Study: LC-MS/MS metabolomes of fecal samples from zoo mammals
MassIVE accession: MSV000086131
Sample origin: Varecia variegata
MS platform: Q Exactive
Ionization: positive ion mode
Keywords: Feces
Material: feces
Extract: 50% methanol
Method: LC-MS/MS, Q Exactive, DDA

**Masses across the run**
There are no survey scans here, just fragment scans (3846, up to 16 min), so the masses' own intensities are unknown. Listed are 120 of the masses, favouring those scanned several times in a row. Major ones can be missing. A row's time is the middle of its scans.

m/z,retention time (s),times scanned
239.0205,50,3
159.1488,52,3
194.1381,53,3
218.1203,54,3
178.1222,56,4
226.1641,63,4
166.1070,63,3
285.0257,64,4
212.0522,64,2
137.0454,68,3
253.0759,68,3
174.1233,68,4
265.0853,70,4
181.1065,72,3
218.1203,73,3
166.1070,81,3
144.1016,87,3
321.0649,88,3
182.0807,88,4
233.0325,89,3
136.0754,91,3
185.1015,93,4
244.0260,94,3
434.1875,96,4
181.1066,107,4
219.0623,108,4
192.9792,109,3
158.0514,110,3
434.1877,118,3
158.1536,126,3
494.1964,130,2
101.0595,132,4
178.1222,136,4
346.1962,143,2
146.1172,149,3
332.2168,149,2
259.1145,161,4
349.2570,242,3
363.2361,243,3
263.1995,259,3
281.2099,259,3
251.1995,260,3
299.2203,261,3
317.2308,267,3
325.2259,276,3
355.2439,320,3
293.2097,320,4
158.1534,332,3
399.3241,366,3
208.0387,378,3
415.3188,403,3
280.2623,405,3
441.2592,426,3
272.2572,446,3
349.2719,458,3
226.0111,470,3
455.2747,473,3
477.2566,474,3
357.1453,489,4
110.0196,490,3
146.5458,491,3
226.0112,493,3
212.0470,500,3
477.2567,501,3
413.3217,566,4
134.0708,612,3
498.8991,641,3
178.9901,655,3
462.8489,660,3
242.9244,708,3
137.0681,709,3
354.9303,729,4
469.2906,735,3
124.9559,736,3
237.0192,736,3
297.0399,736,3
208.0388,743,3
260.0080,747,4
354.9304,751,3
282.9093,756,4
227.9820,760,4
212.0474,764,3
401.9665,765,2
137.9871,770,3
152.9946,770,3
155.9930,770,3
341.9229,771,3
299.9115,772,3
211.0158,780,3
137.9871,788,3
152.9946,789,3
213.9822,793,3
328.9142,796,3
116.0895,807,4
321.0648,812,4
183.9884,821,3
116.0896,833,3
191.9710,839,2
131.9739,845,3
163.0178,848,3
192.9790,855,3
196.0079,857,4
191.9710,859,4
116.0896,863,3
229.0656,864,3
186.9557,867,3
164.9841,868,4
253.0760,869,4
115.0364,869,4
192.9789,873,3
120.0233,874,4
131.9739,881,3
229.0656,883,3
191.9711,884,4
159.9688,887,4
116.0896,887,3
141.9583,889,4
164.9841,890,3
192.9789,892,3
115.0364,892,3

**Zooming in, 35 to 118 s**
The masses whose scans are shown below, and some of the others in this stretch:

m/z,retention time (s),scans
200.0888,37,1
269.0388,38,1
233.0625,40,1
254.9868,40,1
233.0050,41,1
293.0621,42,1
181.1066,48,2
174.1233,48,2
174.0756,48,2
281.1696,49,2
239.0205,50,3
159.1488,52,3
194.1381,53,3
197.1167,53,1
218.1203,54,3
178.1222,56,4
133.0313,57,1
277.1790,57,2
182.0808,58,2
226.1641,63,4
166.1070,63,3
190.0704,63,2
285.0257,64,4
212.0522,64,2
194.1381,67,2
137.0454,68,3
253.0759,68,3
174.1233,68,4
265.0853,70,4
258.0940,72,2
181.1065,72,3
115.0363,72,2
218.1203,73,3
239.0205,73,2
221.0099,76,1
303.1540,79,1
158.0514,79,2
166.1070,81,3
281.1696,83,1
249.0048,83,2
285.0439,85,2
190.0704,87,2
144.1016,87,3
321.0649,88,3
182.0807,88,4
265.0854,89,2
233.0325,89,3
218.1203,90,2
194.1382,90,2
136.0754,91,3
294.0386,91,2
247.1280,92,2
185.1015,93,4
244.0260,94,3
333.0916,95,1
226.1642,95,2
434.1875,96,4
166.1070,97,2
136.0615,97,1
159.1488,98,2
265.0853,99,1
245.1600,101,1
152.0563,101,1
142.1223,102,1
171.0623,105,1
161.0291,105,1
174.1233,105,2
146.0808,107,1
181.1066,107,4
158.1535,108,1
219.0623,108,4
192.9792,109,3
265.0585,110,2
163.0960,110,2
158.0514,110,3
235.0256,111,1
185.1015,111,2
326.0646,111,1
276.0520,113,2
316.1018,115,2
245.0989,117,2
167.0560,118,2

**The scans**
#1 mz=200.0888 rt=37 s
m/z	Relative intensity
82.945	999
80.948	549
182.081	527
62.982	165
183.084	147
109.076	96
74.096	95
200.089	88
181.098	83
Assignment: The ion is C7H15NNaO4+. This ion alone may not settle the call. Some main peaks are unassigned, so the spectrum may be mixed.

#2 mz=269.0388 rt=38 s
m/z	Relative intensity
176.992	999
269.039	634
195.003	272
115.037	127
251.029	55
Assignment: Tentatively glycero-3-phospho-(1'-glycerol), O=P(O)(OCC(O)CO)OCC(O)CO (C6H15O8P, [M+Na]+).
Chance of each structure for C6H15O8P [M+Na]+:
- glycero-3-phospho-(1'-glycerol), O=P(O)(OCC(O)CO)OCC(O)CO (0.51)
- bis(1,3-dihydroxypropan-2-yl) hydrogen phosphate, O=P(O)(OC(CO)CO)OC(CO)CO (0.07)
- O=P(O)(OCC(O)CO)OC(CO)CO (0.04)
- something else (0.38)
Annotated peaks:
- 269.039: C6H15NaO8P+ (precursor)
- 251.029: C6H13NaO7P+ (H2O lost)
- 195.003: C3H9NaO6P+ (C3H6O2 lost)
- 176.992: C3H7NaO5P+ (C3H8O3 lost)
- 115.037: C3H8NaO3+

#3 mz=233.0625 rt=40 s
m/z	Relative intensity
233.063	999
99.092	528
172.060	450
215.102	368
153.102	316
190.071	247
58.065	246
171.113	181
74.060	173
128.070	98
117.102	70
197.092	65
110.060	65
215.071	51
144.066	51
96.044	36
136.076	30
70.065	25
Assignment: Best ion formula, uncertain: C7H14NaO7+. This ion alone may not settle the call. Some main peaks are unassigned, so the spectrum may be mixed.

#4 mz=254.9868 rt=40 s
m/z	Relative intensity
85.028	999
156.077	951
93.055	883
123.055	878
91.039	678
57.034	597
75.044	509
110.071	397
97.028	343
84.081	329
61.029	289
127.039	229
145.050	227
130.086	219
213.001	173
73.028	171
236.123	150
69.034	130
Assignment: Unassigned.

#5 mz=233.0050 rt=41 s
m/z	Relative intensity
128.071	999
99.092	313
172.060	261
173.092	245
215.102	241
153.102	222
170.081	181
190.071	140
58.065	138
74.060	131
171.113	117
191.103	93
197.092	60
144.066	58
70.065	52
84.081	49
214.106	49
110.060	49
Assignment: Unknown.

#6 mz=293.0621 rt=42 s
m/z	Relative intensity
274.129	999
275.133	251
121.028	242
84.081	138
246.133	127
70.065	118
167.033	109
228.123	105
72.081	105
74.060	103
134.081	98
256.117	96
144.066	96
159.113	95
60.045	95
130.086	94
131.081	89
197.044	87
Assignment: Low-mass fragments fit 134.081 C5H12NO3+, 131.081 C5H11N2O2+, 84.081 C5H10N+, 74.060 C3H8NO+, 72.081 C4H10N+, 70.065 C4H8N+, 60.045 C2H6NO+.

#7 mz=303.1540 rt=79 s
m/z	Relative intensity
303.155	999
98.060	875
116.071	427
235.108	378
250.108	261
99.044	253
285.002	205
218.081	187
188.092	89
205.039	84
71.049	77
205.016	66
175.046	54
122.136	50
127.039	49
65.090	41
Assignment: The ion is C13H23N2O6+.
Annotated peaks:
- 303.155: C13H23N2O6+ (precursor)
- 250.108: C13H16NO4+ (2 H2O + NH3 lost)
- 235.108: C12H15N2O3+
- 218.081: C12H12NO3+
- 188.092: C8H14NO4+
- 127.039: C6H7O3+
- 116.071: C5H10NO2+
- 99.044: C5H7O2+
- 98.060: C5H8NO+
- 71.049: C4H7O+

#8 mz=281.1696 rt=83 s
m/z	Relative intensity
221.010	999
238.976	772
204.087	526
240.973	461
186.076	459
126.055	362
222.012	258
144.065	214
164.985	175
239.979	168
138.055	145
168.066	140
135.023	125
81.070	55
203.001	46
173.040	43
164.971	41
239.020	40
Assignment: C11H25N2O6+; most likely C11H21NO6 as [M+NH4]+. No structure assigned. Some main peaks are unassigned, so the spectrum may be mixed.

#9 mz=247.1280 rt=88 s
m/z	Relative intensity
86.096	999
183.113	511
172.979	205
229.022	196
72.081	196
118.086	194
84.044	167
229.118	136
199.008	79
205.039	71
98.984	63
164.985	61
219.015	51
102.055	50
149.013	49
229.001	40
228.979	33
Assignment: C10H19N2O5+; most likely C10H18N2O5 as [M+H]+. No structure assigned. Likely class: Carboxylic acids and derivatives.
Chance of each structure for C10H18N2O5 [M+H]+:
- Ile-Asp, CCC(C)C(N)C(=O)NC(CC(=O)O)C(=O)O (0.14)
- Leu-Asp, CC(C)CC(N)C(=O)NC(CC(=O)O)C(=O)O (0.12)
- Asp-Ile, CCC(C)C(NC(=O)C(N)CC(=O)O)C(=O)O (0.03)
- something else (0.71)
Annotated peaks:
- 229.118: C10H17N2O4+ (H2O lost)
- 183.113: C9H15N2O2+ (CH2O2 + H2O lost)
- 118.086: C5H12NO2+
- 102.055: C4H8NO2+
- 86.096: C5H12N+
- 84.044: C4H6NO+
- 72.081: C4H10N+

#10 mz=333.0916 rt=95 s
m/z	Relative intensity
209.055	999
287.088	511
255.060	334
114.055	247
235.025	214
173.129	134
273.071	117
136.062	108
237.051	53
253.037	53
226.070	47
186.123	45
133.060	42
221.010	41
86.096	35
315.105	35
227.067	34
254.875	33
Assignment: Best ion formula, uncertain: C12H17N2O9+.
Annotated peaks:
- 287.088: C11H15N2O7+ (CH2O2 lost)
- 273.071: C10H13N2O7+ (C2H4O2 lost)
- 255.060: C10H11N2O6+ (C2H6O3 lost)
- 237.051: C10H9N2O5+
- 226.070: C10H12NO5+
- 209.055: C9H9N2O4+
- 133.060: C4H9N2O3+
- 114.055: C5H8NO2+

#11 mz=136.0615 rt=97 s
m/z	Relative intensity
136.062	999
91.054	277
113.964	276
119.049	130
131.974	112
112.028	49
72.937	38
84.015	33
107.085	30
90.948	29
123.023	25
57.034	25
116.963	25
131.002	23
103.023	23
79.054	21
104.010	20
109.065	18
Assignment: Best ion formula, uncertain: C5H6N5+. A better scan would help confirm this.

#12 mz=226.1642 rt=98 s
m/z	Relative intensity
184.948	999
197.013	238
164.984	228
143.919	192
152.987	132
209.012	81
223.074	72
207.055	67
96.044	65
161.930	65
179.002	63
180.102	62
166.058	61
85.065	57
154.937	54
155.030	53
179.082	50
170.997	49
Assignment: No annotation.

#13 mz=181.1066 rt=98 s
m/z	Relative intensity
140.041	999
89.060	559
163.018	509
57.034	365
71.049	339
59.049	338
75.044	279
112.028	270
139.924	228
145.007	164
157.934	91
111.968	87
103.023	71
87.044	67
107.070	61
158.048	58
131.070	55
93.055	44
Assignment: C7H17O5+; most likely C7H16O5 as [M+H]+. No structure assigned. Some main peaks are unassigned, so the spectrum may be mixed.

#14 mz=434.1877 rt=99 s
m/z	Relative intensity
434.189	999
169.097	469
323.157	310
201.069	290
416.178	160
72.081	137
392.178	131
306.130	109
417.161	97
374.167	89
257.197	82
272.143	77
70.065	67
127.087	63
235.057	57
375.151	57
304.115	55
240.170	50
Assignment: C17H32N5O4S2+; most likely C17H31N5O4S2 as [M+H]+. No structure assigned. A better scan would help confirm this.
Annotated peaks:
- 434.189: C17H32N5O4S2+ (precursor)
- 417.161: C17H29N4O4S2+ (NH3 lost)
- 416.178: C17H30N5O3S2+ (H2O lost)
- 392.178: C15H30N5O3S2+ (C2H2O lost)
- 375.151: C15H27N4O3S2+ (C2H5NO lost)
- 374.167: C15H28N5O2S2+ (C2H4O2 lost)
- 323.157: C12H27N4O2S2+
- 306.130: C12H24N3O2S2+
- 304.115: C12H22N3O2S2+
- 272.143: C12H22N3O2S+
- 257.197: C12H25N4O2+
- 240.170: C12H22N3O2+
- 169.097: C8H13N2O2+
- 127.087: C6H11N2O+
- 72.081: C4H10N+
- 70.065: C4H8N+

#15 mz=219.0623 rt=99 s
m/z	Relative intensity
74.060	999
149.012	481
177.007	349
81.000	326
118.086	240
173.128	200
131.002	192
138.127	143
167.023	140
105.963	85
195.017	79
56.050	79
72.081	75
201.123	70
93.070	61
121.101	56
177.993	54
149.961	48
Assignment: Elutes with scan 13, and the two masses fit one molecule, C7H16O5, as [M+H]+ there and [M+K]+ here. Going by this scan only: Low-mass fragments fit 93.070 C7H9+, 74.060 C3H8NO+, 56.050 C3H6N+.

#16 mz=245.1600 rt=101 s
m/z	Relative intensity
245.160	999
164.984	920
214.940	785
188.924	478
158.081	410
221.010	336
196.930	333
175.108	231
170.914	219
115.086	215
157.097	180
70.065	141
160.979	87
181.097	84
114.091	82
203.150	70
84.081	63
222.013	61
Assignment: Best ion formula, uncertain: C10H21N4O3+. The call may need more than this one scan.

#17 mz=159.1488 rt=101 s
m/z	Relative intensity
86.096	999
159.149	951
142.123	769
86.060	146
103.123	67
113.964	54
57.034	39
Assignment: Putatively C3:0 Cadaverine (C8H18N2O, [M+H]+): CCC(=O)NCCCCCN.
Annotated peaks:
- 159.149: C8H19N2O+ (precursor)
- 142.123: C8H16NO+ (NH3 lost)
- 103.123: C5H15N2+ (C3H4O lost)
- 86.096: C5H12N+ (C3H7NO lost)
- 86.060: C4H8NO+ (C4H11N lost)
- 57.034: C3H5O+

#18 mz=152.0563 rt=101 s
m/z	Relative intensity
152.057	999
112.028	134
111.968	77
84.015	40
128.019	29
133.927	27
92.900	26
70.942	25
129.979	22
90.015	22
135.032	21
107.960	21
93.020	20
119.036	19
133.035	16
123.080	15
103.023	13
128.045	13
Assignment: Reads as inorganic or metal-containing ion. A better scan would help confirm this.

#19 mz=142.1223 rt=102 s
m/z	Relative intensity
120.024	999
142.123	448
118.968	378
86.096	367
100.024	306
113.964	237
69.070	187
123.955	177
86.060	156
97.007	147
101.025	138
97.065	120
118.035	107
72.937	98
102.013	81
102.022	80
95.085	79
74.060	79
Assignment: Appears at about the same time as scan 17, and the two masses fit one molecule, C8H18N2O, as [M+H]+ there and [M+H-NH3]+ here. The ion is then C8H16NO+.

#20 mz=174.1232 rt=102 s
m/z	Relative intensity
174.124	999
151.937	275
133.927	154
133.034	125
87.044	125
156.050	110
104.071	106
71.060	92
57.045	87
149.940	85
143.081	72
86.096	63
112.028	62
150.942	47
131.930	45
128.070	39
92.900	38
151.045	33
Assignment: C7H16N3O2+; most likely C7H15N3O2 as [M+H]+. No structure assigned.

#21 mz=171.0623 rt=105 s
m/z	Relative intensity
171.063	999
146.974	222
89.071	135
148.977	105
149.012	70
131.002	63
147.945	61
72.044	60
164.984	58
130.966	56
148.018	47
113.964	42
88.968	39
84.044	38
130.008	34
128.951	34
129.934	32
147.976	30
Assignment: Best ion formula, uncertain: C6H12NaO4+. This ion alone may not settle the call.

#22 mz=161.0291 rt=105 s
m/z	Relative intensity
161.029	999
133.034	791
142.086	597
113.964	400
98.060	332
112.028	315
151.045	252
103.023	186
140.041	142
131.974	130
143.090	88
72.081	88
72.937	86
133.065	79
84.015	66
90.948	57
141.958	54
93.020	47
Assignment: Neutral losses: CO to 133.034.

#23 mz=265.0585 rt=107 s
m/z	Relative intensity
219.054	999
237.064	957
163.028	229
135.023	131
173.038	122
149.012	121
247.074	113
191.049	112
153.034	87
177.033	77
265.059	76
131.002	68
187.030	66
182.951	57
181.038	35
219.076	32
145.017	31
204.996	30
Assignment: Reads as metal adduct ion.

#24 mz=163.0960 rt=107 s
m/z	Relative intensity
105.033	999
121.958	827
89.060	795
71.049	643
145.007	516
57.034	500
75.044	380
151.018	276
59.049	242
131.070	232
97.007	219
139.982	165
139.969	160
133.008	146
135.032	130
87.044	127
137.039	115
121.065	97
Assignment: Best ion formula, uncertain: C7H15O4+.

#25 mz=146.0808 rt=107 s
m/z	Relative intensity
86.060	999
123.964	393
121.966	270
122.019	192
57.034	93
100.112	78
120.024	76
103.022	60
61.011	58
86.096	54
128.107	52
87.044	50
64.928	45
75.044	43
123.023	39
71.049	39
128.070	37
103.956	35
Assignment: Best ion formula, uncertain: C6H12NO3+.
Annotated peaks:
- 87.044: C4H7O2+ (C2H5NO lost)
- 86.060: C4H8NO+ (C2H4O2 lost)
- 75.044: C3H7O2+ (C3H5NO lost)
- 57.034: C3H5O+ (C3H7NO2 lost)

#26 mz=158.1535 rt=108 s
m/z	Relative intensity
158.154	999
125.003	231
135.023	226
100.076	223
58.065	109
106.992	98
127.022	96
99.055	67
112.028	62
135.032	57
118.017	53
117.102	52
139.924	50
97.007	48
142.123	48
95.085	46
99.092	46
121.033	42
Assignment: Best ion formula, uncertain: C9H20NO+.

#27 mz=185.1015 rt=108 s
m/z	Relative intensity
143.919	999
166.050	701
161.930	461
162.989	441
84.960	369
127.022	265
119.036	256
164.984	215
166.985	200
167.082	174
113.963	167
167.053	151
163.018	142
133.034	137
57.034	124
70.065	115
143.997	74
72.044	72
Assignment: Low-mass fragments fit 72.044 C3H6NO+, 57.034 C3H5O+.

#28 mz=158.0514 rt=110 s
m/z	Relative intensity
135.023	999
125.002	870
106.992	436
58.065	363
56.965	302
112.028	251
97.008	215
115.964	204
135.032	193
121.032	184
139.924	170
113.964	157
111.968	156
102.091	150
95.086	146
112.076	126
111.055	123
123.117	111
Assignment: Low-mass fragments fit 112.076 C6H10NO+, 111.055 C5H7N2O+.

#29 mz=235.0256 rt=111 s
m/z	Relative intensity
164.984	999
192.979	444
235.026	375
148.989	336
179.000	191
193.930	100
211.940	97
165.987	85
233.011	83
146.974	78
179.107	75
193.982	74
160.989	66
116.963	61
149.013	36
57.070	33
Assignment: Likely iron adduct ion: FeC7H15O5+. A better scan would help confirm this.

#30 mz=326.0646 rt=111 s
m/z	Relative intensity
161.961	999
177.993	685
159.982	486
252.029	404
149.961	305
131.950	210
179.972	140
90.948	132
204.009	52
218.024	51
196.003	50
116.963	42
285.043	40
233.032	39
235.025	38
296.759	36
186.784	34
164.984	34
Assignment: Likely iron adduct ion: FeC10H22O8+.

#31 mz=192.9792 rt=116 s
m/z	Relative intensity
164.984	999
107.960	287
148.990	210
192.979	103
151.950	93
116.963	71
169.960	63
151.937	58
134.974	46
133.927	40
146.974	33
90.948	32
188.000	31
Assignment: Reads as inorganic or metal-containing ion.

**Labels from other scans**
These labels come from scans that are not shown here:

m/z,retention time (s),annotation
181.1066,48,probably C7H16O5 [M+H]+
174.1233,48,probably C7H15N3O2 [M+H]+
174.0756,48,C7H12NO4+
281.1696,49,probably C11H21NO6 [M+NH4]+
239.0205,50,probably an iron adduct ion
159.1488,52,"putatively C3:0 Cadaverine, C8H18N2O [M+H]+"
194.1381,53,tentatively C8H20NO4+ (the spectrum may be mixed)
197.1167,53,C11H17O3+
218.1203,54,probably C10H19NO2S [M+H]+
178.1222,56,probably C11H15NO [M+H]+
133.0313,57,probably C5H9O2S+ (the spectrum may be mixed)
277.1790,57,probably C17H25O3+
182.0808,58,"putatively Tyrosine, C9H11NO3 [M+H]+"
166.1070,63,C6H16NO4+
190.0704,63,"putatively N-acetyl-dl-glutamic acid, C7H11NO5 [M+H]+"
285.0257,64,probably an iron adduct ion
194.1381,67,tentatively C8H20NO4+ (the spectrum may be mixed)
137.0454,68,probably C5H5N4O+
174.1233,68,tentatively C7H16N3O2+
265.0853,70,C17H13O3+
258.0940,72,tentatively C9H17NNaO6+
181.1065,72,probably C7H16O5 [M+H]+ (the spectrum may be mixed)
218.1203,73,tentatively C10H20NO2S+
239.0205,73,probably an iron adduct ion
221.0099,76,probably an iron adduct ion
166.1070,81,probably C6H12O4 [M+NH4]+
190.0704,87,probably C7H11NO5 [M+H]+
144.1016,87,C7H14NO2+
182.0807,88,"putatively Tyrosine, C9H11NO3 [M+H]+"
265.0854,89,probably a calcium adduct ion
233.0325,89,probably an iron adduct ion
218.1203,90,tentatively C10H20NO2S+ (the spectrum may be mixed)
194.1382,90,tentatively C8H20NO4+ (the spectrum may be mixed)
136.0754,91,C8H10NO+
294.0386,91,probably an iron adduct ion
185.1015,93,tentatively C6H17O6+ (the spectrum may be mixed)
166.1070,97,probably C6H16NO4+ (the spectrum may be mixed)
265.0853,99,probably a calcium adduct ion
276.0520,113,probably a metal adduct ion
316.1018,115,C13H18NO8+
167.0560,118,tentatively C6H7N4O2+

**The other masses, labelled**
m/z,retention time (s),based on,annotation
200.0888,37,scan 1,probably C7H15NNaO4+ (the spectrum may be mixed)
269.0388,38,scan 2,"tentatively glycero-3-phospho-(1'-glycerol), C6H15O8P [M+Na]+"
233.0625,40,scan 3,tentatively C7H14NaO7+ (the spectrum may be mixed)
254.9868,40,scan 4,unassigned
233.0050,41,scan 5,unassigned
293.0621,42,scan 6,unassigned
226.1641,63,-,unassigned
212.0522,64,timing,probably [M+Na]+ of the molecule that gives 190.0704 (putatively N-acetyl-dl-glutamic acid)
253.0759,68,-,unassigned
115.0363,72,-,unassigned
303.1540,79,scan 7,C13H23N2O6+
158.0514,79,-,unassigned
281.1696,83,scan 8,probably C11H21NO6 [M+NH4]+ (the spectrum may be mixed)
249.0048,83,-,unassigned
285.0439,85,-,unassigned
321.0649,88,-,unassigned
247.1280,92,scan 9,probably C10H18N2O5 [M+H]+
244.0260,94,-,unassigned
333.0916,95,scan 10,tentatively C12H17N2O9+
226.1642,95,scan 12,unassigned
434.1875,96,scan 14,probably C17H31N5O4S2 [M+H]+
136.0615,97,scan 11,tentatively C5H6N5+
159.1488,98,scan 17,"putatively C3:0 Cadaverine, C8H18N2O [M+H]+"
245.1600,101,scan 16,tentatively C10H21N4O3+
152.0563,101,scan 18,probably an inorganic or metal-containing ion
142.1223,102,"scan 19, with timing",probably [M+H-NH3]+ of the molecule that gives 159.1488 (putatively C3:0 Cadaverine)
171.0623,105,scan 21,tentatively C6H12NaO4+
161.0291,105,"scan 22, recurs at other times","unassigned (perhaps background, or a peak's tail)"
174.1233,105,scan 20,probably C7H15N3O2 [M+H]+
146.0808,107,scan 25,tentatively C6H12NO3+
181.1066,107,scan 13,probably C7H16O5 [M+H]+ (the spectrum may be mixed)
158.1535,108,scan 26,tentatively C9H20NO+
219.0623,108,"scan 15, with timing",probably [M+K]+ of the molecule that gives 181.1066 (C7H16O5)
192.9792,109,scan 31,probably an inorganic or metal-containing ion
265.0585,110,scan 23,probably a metal adduct ion
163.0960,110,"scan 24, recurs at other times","tentatively C7H15O4+ (perhaps background, or a peak's tail)"
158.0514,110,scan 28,unassigned
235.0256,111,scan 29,probably an iron adduct ion
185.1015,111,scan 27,unassigned
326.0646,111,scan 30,probably an iron adduct ion
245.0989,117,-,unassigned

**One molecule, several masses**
- At 63 s, 2 masses probably come from one molecule, putatively N-acetyl-dl-glutamic acid (C7H11NO5): 190.0704 [M+H]+ and 212.0522 [M+Na]+.
- At 98 s, 2 masses probably come from one molecule, putatively C3:0 Cadaverine (C8H18N2O): 159.1488 [M+H]+ and 142.1223 [M+H-NH3]+.
- At 107 s, 2 masses probably come from one molecule, C7H16O5: 181.1066 [M+H]+ and 219.0623 [M+K]+.